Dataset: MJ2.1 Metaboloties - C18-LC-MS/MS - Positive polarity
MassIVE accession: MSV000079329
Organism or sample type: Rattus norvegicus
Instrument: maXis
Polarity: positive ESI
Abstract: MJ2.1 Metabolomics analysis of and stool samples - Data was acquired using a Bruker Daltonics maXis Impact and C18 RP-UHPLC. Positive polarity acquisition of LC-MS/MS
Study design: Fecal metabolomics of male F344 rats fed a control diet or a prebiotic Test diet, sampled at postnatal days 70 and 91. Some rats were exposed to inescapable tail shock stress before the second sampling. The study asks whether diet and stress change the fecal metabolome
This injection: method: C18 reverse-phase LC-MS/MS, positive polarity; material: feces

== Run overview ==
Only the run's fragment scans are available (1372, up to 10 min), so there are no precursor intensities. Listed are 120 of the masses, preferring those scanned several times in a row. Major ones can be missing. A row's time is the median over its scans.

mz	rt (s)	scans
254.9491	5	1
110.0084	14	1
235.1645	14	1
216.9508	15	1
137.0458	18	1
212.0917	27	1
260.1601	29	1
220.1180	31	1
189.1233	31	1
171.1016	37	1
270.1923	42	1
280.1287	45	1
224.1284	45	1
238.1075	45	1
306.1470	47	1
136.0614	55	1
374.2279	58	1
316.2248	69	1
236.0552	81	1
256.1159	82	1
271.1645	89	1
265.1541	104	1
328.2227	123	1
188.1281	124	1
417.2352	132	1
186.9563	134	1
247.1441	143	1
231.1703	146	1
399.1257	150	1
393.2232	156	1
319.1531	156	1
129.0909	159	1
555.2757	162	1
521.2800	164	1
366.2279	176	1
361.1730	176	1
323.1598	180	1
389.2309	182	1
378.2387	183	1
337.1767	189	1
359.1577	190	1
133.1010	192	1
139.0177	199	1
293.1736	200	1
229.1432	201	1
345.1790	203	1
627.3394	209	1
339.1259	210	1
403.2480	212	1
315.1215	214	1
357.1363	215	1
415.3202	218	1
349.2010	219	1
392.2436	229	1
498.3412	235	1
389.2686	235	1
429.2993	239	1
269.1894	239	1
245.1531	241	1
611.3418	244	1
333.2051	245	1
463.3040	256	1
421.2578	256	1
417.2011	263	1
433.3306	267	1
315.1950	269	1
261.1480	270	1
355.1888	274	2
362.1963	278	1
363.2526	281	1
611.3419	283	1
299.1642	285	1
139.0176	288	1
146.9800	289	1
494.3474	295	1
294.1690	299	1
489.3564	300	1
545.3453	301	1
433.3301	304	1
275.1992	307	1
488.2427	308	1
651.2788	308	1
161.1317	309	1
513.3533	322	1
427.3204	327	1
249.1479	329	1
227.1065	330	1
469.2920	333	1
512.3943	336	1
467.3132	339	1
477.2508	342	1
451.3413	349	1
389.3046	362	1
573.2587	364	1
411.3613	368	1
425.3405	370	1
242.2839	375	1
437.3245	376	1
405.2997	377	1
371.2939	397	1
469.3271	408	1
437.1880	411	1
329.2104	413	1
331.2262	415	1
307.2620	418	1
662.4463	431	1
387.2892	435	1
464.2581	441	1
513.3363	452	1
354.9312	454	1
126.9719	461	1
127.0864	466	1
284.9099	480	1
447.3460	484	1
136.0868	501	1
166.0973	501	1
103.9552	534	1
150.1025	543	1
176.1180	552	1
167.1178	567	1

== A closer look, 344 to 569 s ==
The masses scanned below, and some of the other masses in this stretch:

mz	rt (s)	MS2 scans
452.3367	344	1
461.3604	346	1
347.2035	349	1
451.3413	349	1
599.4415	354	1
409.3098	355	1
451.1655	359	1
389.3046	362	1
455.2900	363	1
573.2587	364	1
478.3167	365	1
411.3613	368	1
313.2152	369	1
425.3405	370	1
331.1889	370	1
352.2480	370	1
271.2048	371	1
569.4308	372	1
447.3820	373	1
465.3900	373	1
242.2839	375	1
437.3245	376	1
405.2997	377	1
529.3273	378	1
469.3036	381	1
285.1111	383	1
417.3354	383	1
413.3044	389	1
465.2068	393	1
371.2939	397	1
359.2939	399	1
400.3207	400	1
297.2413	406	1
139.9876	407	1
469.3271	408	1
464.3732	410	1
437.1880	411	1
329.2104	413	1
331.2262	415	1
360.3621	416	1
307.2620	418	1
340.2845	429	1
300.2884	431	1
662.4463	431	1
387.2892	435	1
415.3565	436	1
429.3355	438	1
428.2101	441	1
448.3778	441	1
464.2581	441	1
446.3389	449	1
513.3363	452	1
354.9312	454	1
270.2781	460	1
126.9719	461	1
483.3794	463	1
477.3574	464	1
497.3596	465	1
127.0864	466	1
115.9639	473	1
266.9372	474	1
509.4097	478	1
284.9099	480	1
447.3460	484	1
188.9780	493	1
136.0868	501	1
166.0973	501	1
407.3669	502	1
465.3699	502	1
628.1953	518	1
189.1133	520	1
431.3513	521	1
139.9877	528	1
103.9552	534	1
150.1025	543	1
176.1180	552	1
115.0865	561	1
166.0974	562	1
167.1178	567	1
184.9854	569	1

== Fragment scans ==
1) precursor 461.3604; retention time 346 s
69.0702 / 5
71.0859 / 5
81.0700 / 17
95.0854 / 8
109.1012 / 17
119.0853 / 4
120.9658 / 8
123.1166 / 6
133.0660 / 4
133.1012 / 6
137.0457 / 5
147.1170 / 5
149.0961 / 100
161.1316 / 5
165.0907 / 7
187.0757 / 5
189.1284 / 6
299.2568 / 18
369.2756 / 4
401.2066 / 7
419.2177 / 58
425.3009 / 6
Small ions: 149.0961 C10H13O+, 147.1170 C11H15+, 137.0457 C5H5N4O+, 133.1012 C10H13+, 123.1166 C9H15+, 109.1012 C8H13+, 95.0854 C7H11+, 81.0700 C6H9+, 69.0702 C5H9+. No formula scored well. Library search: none.

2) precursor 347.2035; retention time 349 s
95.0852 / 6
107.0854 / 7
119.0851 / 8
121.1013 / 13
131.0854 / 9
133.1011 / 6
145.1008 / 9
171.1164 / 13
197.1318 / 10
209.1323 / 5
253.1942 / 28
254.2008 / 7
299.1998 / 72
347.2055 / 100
Mass differences fit CH4S to 299.1998. Ranked ion formulas (unconfirmed): C21H31O2S+, score 0.88. Under C21H31O2S+: fragment formulas: 299.1998 C20H27O2+, 253.1942 C19H25+, 209.1323 C16H17+, 197.1318 C15H17+, 171.1164 C13H15+, 145.1008 C11H13+, 133.1011 C10H13+, 131.0854 C10H11+, 121.1013 C9H13+, 119.0851 C9H11+, 107.0854 C8H11+, 95.0852 C7H11+. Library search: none.

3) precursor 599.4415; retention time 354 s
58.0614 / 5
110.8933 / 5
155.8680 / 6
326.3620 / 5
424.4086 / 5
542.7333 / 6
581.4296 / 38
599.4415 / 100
Tentative composition C36H59N2O5+.
Peak formulas, by exact mass:
581.4296: C36H57N2O4+
599.4415: precursor

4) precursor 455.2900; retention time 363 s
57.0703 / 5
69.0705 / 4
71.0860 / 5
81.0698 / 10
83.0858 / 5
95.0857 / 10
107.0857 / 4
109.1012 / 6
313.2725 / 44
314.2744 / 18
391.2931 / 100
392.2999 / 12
Small ions: 109.1012 C8H13+, 95.0857 C7H11+, 81.0698 C6H9+. No formula scored well. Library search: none.

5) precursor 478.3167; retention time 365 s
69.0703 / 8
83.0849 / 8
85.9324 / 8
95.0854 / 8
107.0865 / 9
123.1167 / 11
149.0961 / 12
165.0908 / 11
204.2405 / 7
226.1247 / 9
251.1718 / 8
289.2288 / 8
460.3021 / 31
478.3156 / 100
Small ions: 149.0961 C10H13O+, 123.1167 C9H15+, 95.0854 C7H11+, 83.0849 C6H11+, 69.0703 C5H9+. No formula scored well. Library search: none.

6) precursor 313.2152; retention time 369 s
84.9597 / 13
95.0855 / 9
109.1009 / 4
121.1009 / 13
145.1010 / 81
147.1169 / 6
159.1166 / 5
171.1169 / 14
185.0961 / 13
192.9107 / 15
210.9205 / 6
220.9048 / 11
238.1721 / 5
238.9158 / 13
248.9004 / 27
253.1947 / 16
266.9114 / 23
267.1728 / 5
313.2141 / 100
Mass differences fit C2H4O2 to 253.1947. Small ions: 171.1169 C13H15+, 159.1166 C12H15+, 147.1169 C11H15+, 145.1010 C11H13+, 121.1009 C9H13+, 95.0855 C7H11+. No formula scored well. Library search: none.

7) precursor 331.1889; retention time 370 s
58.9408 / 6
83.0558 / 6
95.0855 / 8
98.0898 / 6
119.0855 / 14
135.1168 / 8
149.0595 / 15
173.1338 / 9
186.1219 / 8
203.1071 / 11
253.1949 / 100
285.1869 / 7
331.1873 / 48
Tentative composition C18H28NaO4+. This ion alone may not settle the call.

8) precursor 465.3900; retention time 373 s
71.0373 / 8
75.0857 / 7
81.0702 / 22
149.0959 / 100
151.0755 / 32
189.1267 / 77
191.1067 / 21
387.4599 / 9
Small ions: 151.0755 C9H11O2+, 149.0959 C10H13O+, 81.0702 C6H9+. Ranked ion formulas (unconfirmed): C24H53N2O6+, score 0.14. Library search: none.

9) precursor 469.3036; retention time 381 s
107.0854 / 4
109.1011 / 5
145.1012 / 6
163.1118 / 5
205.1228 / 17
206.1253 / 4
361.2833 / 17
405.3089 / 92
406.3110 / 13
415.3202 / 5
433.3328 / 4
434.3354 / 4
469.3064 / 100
Small ions: 145.1012 C11H13+, 109.1011 C8H13+. No formula scored well. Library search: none.

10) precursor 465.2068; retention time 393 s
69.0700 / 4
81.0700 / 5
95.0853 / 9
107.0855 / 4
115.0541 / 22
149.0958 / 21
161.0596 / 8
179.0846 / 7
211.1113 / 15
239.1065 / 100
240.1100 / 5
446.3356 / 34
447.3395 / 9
Small ions: 149.0958 C10H13O+, 115.0541 C9H7+, 95.0853 C7H11+. No formula scored well. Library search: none.

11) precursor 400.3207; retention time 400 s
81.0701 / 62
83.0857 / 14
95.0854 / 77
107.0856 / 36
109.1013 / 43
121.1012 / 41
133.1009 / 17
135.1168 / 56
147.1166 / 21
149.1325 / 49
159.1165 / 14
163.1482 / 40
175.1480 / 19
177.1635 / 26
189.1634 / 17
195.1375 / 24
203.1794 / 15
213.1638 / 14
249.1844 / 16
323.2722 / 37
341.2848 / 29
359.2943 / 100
Ion formula C26H42NO2+; adduct and structure open.
Peak formulas, by exact mass:
81.0701: C6H9+
83.0857: C6H11+
95.0854: C7H11+
107.0856: C8H11+
109.1013: C8H13+
121.1012: C9H13+
133.1009: C10H13+
135.1168: C10H15+
147.1166: C11H15+
149.1325: C11H17+
159.1165: C12H15+
163.1482: C12H19+
175.1480: C13H19+
177.1635: C13H21+
189.1634: C14H21+
195.1375: C12H19O2+
203.1794: C15H23+
213.1638: C16H21+
249.1844: C16H25O2+
323.2722: C24H35+
341.2848: C24H37O+
359.2943: C24H39O2+

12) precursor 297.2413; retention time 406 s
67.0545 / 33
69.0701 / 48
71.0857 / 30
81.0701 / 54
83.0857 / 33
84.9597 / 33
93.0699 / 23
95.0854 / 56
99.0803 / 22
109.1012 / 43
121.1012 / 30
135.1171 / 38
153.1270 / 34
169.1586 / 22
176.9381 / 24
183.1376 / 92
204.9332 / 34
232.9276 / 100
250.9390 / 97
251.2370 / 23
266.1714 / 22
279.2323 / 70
Tentative composition C18H33O3+.
Peak formulas, by exact mass:
67.0545: C5H7+
69.0701: C5H9+
71.0857: C5H11+
81.0701: C6H9+
83.0857: C6H11+
93.0699: C7H9+
95.0854: C7H11+
99.0803: C6H11O+
109.1012: C8H13+
121.1012: C9H13+
135.1171: C10H15+
153.1270: C10H17O+
169.1586: C11H21O+
183.1376: C11H19O2+
251.2370: C17H31O+
279.2323: C18H31O2+

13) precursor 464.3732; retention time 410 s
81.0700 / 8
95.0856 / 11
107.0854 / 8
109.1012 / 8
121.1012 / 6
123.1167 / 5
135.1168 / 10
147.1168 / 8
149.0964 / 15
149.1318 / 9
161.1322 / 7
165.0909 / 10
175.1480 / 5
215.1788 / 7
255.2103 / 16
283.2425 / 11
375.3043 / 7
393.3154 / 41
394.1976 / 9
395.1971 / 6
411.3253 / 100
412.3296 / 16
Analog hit: ChenoDeoxyCholic acid | CC(CCC(=O)O)C1CCC2C3C(O)CC4CC(O)CCC4(C)C3CCC12C | [M+NH4]+ | delta +54.0470 | +C4H6. Likely C28H46O4, observed as [M+NH4]+. The formula is firmer than the structure.
Peak formulas, by exact mass:
81.0700: C6H9+
95.0856: C7H11+
107.0854: C8H11+
109.1012: C8H13+
121.1012: C9H13+
123.1167: C9H15+
135.1168: C10H15+
147.1168: C11H15+
149.1318: C11H17+
161.1322: C12H17+
175.1480: C13H19+
215.1788: C16H23+
255.2103: C19H27+
375.3043: C28H39+
393.3154: C28H41O+
411.3253: C28H43O2+

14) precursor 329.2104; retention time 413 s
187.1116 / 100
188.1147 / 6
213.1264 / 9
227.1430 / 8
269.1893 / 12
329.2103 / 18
Ion formula C21H29O3+; adduct and structure open. Likely class: Prenol lipids.
Peak formulas, by exact mass:
187.1116: C13H15O+
213.1264: C15H17O+
227.1430: C16H19O+
269.1893: C19H25O+
329.2103: precursor

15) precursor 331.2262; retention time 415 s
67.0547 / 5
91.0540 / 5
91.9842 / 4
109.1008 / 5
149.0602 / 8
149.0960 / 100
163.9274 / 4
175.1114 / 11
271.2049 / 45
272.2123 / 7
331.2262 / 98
Ion formula C21H31O3+; adduct and structure open.
Peak formulas, by exact mass:
67.0547: C5H7+
91.0540: C7H7+
109.1008: C8H13+
149.0602: C9H9O2+
149.0960: C10H13O+
175.1114: C12H15O+
271.2049: C19H27O+
331.2262: precursor

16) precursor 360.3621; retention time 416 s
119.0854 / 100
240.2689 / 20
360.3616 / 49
Ion formula C25H46N+; adduct and structure open. Likely class: Benzene and substituted derivatives.
Peak formulas, by exact mass:
119.0854: C9H11+
240.2689: C16H34N+
360.3616: precursor

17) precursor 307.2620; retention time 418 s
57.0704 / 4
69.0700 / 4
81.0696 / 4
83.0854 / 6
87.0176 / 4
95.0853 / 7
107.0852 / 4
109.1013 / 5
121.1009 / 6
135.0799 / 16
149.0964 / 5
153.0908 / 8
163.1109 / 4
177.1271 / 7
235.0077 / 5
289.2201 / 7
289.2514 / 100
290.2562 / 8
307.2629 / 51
Likely formula C20H34O2 ([M+H]+, ion C20H35O2+).
Peak formulas, by exact mass:
57.0704: C4H9+
69.0700: C5H9+
81.0696: C6H9+
83.0854: C6H11+
95.0853: C7H11+
107.0852: C8H11+
109.1013: C8H13+
121.1009: C9H13+
135.0799: C9H11O+
149.0964: C10H13O+
153.0908: C9H13O2+
163.1109: C11H15O+
177.1271: C12H17O+
289.2514: C20H33O+
307.2629: precursor

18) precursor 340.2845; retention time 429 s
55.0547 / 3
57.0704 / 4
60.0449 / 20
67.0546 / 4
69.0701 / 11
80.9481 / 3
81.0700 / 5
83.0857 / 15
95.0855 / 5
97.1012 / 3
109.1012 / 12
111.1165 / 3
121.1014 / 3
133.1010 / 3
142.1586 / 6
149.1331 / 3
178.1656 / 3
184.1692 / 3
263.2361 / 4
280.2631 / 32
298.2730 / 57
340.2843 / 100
Ion formula C20H38NO3+; adduct and structure open.
Peak formulas, by exact mass:
55.0547: C4H7+
57.0704: C4H9+
60.0449: C2H6NO+
67.0546: C5H7+
69.0701: C5H9+
81.0700: C6H9+
83.0857: C6H11+
95.0855: C7H11+
97.1012: C7H13+
109.1012: C8H13+
111.1165: C8H15+
121.1014: C9H13+
133.1010: C10H13+
142.1586: C9H20N+
149.1331: C11H17+
184.1692: C11H22NO+
263.2361: C18H31O+
280.2631: C18H34NO+
298.2730: C18H36NO2+
340.2843: precursor

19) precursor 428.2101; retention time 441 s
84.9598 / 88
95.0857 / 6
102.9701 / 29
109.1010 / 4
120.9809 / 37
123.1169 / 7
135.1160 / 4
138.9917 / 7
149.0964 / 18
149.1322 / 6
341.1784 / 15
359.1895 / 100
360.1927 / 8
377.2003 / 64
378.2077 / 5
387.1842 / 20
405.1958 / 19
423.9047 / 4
Small ions: 149.1322 C11H17+, 149.0964 C10H13O+, 123.1169 C9H15+, 95.0857 C7H11+. No formula scored well. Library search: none.

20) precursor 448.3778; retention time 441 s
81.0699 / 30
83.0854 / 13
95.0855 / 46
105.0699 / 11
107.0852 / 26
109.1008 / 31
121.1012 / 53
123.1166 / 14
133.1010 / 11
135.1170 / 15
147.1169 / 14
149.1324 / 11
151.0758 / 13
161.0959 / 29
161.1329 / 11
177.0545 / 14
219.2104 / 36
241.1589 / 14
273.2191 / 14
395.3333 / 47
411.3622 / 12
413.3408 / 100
Likely formula C28H46O3 ([M+NH4]+, ion C28H50NO3+).
Possible structures for C28H46O3 [M+NH4]+ (probability):
CC(C)CCCC(C)C1CC=C2C(=O)CCC3C(C)C(O)CCC3(C)C(=O)CCC21C (7%)
4alpha-carboxy-5alpha-cholest-8-ene-3beta-ol, CC(C)CCCC(C)C1CCC2C3=C(CCC21C)C1(C)CCC(O)C(C(=O)O)C1CC3 (4%)
C=C1C(=CC=C2CCCC3(C)C2CCC3C(C)CCCC(C)(C)O)CC(O)CC1CO (4%)
something else (85%)
Peak formulas, by exact mass:
81.0699: C6H9+
83.0854: C6H11+
95.0855: C7H11+
105.0699: C8H9+
107.0852: C8H11+
109.1008: C8H13+
121.1012: C9H13+
123.1166: C9H15+
133.1010: C10H13+
135.1170: C10H15+
147.1169: C11H15+
149.1324: C11H17+
151.0758: C9H11O2+
161.0959: C11H13O+
161.1329: C12H17+
177.0545: C10H9O3+
219.2104: C16H27+
241.1589: C17H21O+
413.3408: C28H45O2+

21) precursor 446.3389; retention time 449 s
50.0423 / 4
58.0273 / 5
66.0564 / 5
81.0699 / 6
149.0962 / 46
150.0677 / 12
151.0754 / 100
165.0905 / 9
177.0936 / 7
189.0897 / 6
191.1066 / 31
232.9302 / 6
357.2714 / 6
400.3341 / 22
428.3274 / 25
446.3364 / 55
Mass differences fit H2O to 428.3274, CH2O2 to 400.3341. Ranked ion formulas (unconfirmed): C24H49NO4P+, score 0.66; C26H44N3O3+, score 0.30. Top candidate: [M+H]+ of C24H48NO4P. Under C24H49NO4P+: assigned ions: 428.3274 C24H47NO3P+, 149.0962 C10H13O+, 81.0699 C6H9+. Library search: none.

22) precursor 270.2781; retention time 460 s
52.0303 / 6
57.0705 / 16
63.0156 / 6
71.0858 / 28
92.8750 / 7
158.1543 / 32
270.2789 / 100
Likely formula C17H35NO ([M+H]+, ion C17H36NO+).
Possible structures for C17H35NO [M+H]+ (probability):
N,N-bis(2-ethylhexyl)formamide, CCCCC(CC)CN(C=O)CC(CC)CCCC (28%)
N,N-dioctylformamide, CCCCCCCCN(C=O)CCCCCCCC (6%)
N-octylnonanamide, CCCCCCCCNC(=O)CCCCCCCC (4%)
something else (62%)
Peak formulas, by exact mass:
57.0705: C4H9+
71.0858: C5H11+
158.1543: C9H20NO+
270.2789: precursor

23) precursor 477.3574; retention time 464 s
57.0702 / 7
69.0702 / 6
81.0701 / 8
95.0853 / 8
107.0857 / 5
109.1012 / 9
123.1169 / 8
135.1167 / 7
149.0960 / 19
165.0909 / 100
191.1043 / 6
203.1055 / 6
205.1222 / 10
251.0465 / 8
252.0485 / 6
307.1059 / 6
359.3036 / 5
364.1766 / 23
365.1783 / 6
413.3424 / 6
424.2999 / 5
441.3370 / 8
Likely formula C29H48O5 ([M+H]+, ion C29H49O5+). Likely class: Prenol lipids.
Possible structures for C29H48O5 [M+H]+ (probability):
CC1=C(C)C(=O)C(CCC(C)(O)CCCC(C)CCCC(C)CCCC(C)C(=O)O)=C(C)C1=O (12%)
Cc1c(C)c2c(c(C)c1O)C=CC(C)(CCCC(CO)CCCC(CO)CCCC(C)CO)O2 (4%)
Cc1c(C)c2c(c(C)c1O)CC(O)C(C)(CCCC(C)CCCC(C)CCCC(C)C(=O)O)O2 (in silico) (3%)
Cc1c(C)c2c(c(C)c1O)CCC(C)(CCCC(C)CCCC(C)(O)CCCC(C)C(=O)O)O2 (in silico) (3%)
something else (78%)
Peak formulas, by exact mass:
57.0702: C4H9+
69.0702: C5H9+
81.0701: C6H9+
95.0853: C7H11+
107.0857: C8H11+
109.1012: C8H13+
123.1169: C9H15+
135.1167: C10H15+
149.0960: C10H13O+
165.0909: C10H13O2+
205.1222: C13H17O2+
413.3424: C28H45O2+
441.3370: C29H45O3+

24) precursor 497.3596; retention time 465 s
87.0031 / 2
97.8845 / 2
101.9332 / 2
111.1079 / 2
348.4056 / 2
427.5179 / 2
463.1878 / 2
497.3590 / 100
Tentative composition C30H50NaO4+. This ion alone may not settle the call.

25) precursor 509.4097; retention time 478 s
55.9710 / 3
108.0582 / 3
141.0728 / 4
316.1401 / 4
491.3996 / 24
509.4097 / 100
Ion formula C33H53N2O2+; adduct and structure open.
Possible structures for C33H52N2O2 [M+H]+ (probability):
Cc1ncc2c(n1)C(C)(C)C1CCC3(C)C(CC(O)C4C(C5(C)CCCC(C)(C)O5)CCC43C)C1(C)C2 (27%)
CC(C)CCCC(C)C1CCC2C3CC=C4CC(C(CC(=O)O)c5cnc[nH]5)CCC4(C)C3CCC12C (9%)
CC(C)=CCCC(C)(O)C1CCC2(C)C1C(O)CC1C3(C)Cc4cnc(C)nc4C(C)(C)C3CCC12C (9%)
CC(CCCNCc1ccncc1)C1CCC2(C)C3CC=C4C(CCC(O)C4(C)C)C3(C)C(O)CC12C (3%)
something else (52%)
Peak formulas, by exact mass:
491.3996: C33H51N2O+
509.4097: precursor

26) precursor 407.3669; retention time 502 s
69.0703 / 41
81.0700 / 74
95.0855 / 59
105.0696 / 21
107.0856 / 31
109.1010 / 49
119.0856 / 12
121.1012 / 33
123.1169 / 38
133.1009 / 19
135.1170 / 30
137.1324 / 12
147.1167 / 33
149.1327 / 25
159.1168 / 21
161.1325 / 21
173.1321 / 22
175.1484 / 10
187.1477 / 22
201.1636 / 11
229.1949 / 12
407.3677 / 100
Ion formula C30H47+; adduct and structure open.
Peak formulas, by exact mass:
69.0703: C5H9+
81.0700: C6H9+
95.0855: C7H11+
105.0696: C8H9+
107.0856: C8H11+
109.1010: C8H13+
119.0856: C9H11+
121.1012: C9H13+
123.1169: C9H15+
133.1009: C10H13+
135.1170: C10H15+
137.1324: C10H17+
147.1167: C11H15+
149.1327: C11H17+
159.1168: C12H15+
161.1325: C12H17+
173.1321: C13H17+
175.1484: C13H19+
187.1477: C14H19+
201.1636: C15H21+
229.1949: C17H25+
407.3677: precursor

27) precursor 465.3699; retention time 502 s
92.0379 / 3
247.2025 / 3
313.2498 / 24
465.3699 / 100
Ion formula C30H50NaO2+; adduct and structure open.
Peak formulas, by exact mass:
247.2025: C15H28NaO+
313.2498: C20H34NaO+
465.3699: precursor

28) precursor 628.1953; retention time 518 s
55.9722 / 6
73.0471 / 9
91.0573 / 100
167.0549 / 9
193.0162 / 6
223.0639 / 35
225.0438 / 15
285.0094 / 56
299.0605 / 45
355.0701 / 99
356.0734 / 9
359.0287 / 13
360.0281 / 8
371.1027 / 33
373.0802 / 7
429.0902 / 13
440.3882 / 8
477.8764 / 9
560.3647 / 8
Reads as siloxane background ion.

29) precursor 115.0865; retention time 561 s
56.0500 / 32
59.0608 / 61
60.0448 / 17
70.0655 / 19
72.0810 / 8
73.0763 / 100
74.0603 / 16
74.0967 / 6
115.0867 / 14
Likely formula C5H10N2O ([M+H]+, ion C5H11N2O+).
Possible structures for C5H10N2O [M+H]+ (probability):
N-(1-aminopropylidene)acetamide, CCC(N)=NC(C)=O (8%)
N-ethanimidoyl-N-methylacetamide, CC(=N)N(C)C(C)=O (5%)
something else (87%)
Peak formulas, by exact mass:
56.0500: C3H6N+
59.0608: C2H7N2+
60.0448: C2H6NO+
70.0655: C4H8N+
72.0810: C4H10N+
73.0763: C3H9N2+
74.0603: C3H8NO+
115.0867: precursor

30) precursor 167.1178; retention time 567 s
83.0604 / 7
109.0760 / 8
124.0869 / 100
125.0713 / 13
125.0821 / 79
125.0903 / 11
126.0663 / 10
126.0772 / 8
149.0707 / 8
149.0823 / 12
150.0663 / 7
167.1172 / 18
Mass differences fit C3H6 to 125.0713. Small ions: 125.0821 C5H9N4+, 125.0713 C6H9N2O+, 124.0869 C6H10N3+, 109.0760 C6H9N2+, 83.0604 C4H7N2+. No formula scored well. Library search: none.

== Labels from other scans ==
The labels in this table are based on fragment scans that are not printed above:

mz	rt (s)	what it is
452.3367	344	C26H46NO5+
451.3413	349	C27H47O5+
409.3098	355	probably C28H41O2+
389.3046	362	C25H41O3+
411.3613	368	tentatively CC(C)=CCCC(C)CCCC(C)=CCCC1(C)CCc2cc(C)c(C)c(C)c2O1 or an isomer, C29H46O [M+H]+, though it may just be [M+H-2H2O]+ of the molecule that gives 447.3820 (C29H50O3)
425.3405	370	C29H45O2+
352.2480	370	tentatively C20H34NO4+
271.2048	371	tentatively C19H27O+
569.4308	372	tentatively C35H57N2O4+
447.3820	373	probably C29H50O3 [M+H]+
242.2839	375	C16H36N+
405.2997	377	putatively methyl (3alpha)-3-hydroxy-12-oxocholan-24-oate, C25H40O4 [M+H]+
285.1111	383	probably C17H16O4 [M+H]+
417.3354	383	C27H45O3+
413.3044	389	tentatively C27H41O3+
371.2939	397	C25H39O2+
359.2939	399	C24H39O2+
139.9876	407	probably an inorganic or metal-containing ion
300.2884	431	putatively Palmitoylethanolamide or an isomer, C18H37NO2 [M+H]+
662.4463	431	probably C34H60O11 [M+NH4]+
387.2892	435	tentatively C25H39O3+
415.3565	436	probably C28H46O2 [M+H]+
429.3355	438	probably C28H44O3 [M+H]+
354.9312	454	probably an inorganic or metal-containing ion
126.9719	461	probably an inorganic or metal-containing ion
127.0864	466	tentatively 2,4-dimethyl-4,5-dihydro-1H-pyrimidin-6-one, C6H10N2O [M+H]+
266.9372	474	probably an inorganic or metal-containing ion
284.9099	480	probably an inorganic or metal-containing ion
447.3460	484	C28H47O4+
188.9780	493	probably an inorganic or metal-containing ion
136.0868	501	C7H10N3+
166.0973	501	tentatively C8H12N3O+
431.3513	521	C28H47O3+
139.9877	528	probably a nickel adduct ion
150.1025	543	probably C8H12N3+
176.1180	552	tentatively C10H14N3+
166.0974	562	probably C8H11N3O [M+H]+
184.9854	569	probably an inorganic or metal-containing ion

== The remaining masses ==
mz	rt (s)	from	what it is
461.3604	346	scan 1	no label
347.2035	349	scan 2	no label
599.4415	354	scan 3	tentatively C36H59N2O5+
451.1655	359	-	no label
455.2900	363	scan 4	no label
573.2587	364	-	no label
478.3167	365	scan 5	no label
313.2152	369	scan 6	no label
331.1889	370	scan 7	tentatively C18H28NaO4+
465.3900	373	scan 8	no label
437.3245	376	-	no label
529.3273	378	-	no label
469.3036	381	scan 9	no label
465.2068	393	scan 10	no label
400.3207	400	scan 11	C26H42NO2+
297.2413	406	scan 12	tentatively C18H33O3+
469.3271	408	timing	probably [M+Na]+ of the molecule that gives 464.3732 (C28H46O4)
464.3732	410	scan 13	probably C28H46O4 [M+NH4]+
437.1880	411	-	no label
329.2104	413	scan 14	C21H29O3+
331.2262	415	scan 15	C21H31O3+
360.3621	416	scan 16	C25H46N+
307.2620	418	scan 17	probably C20H34O2 [M+H]+
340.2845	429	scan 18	C20H38NO3+
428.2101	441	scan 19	no label
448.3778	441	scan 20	probably C28H46O3 [M+NH4]+
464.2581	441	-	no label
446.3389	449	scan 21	no label
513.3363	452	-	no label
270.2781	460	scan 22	probably C17H35NO [M+H]+
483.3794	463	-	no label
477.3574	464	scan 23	probably C29H48O5 [M+H]+
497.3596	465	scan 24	tentatively C30H50NaO4+
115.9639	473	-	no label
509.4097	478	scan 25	C33H53N2O2+
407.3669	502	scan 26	C30H47+
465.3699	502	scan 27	C30H50NaO2+
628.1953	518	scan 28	probably a siloxane background ion
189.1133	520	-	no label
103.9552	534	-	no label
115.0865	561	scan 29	probably C5H10N2O [M+H]+
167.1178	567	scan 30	no label

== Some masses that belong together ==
- At 410 s, 2 masses probably come from one molecule, C28H46O4: 464.3732 [M+NH4]+ and 469.3271 [M+Na]+.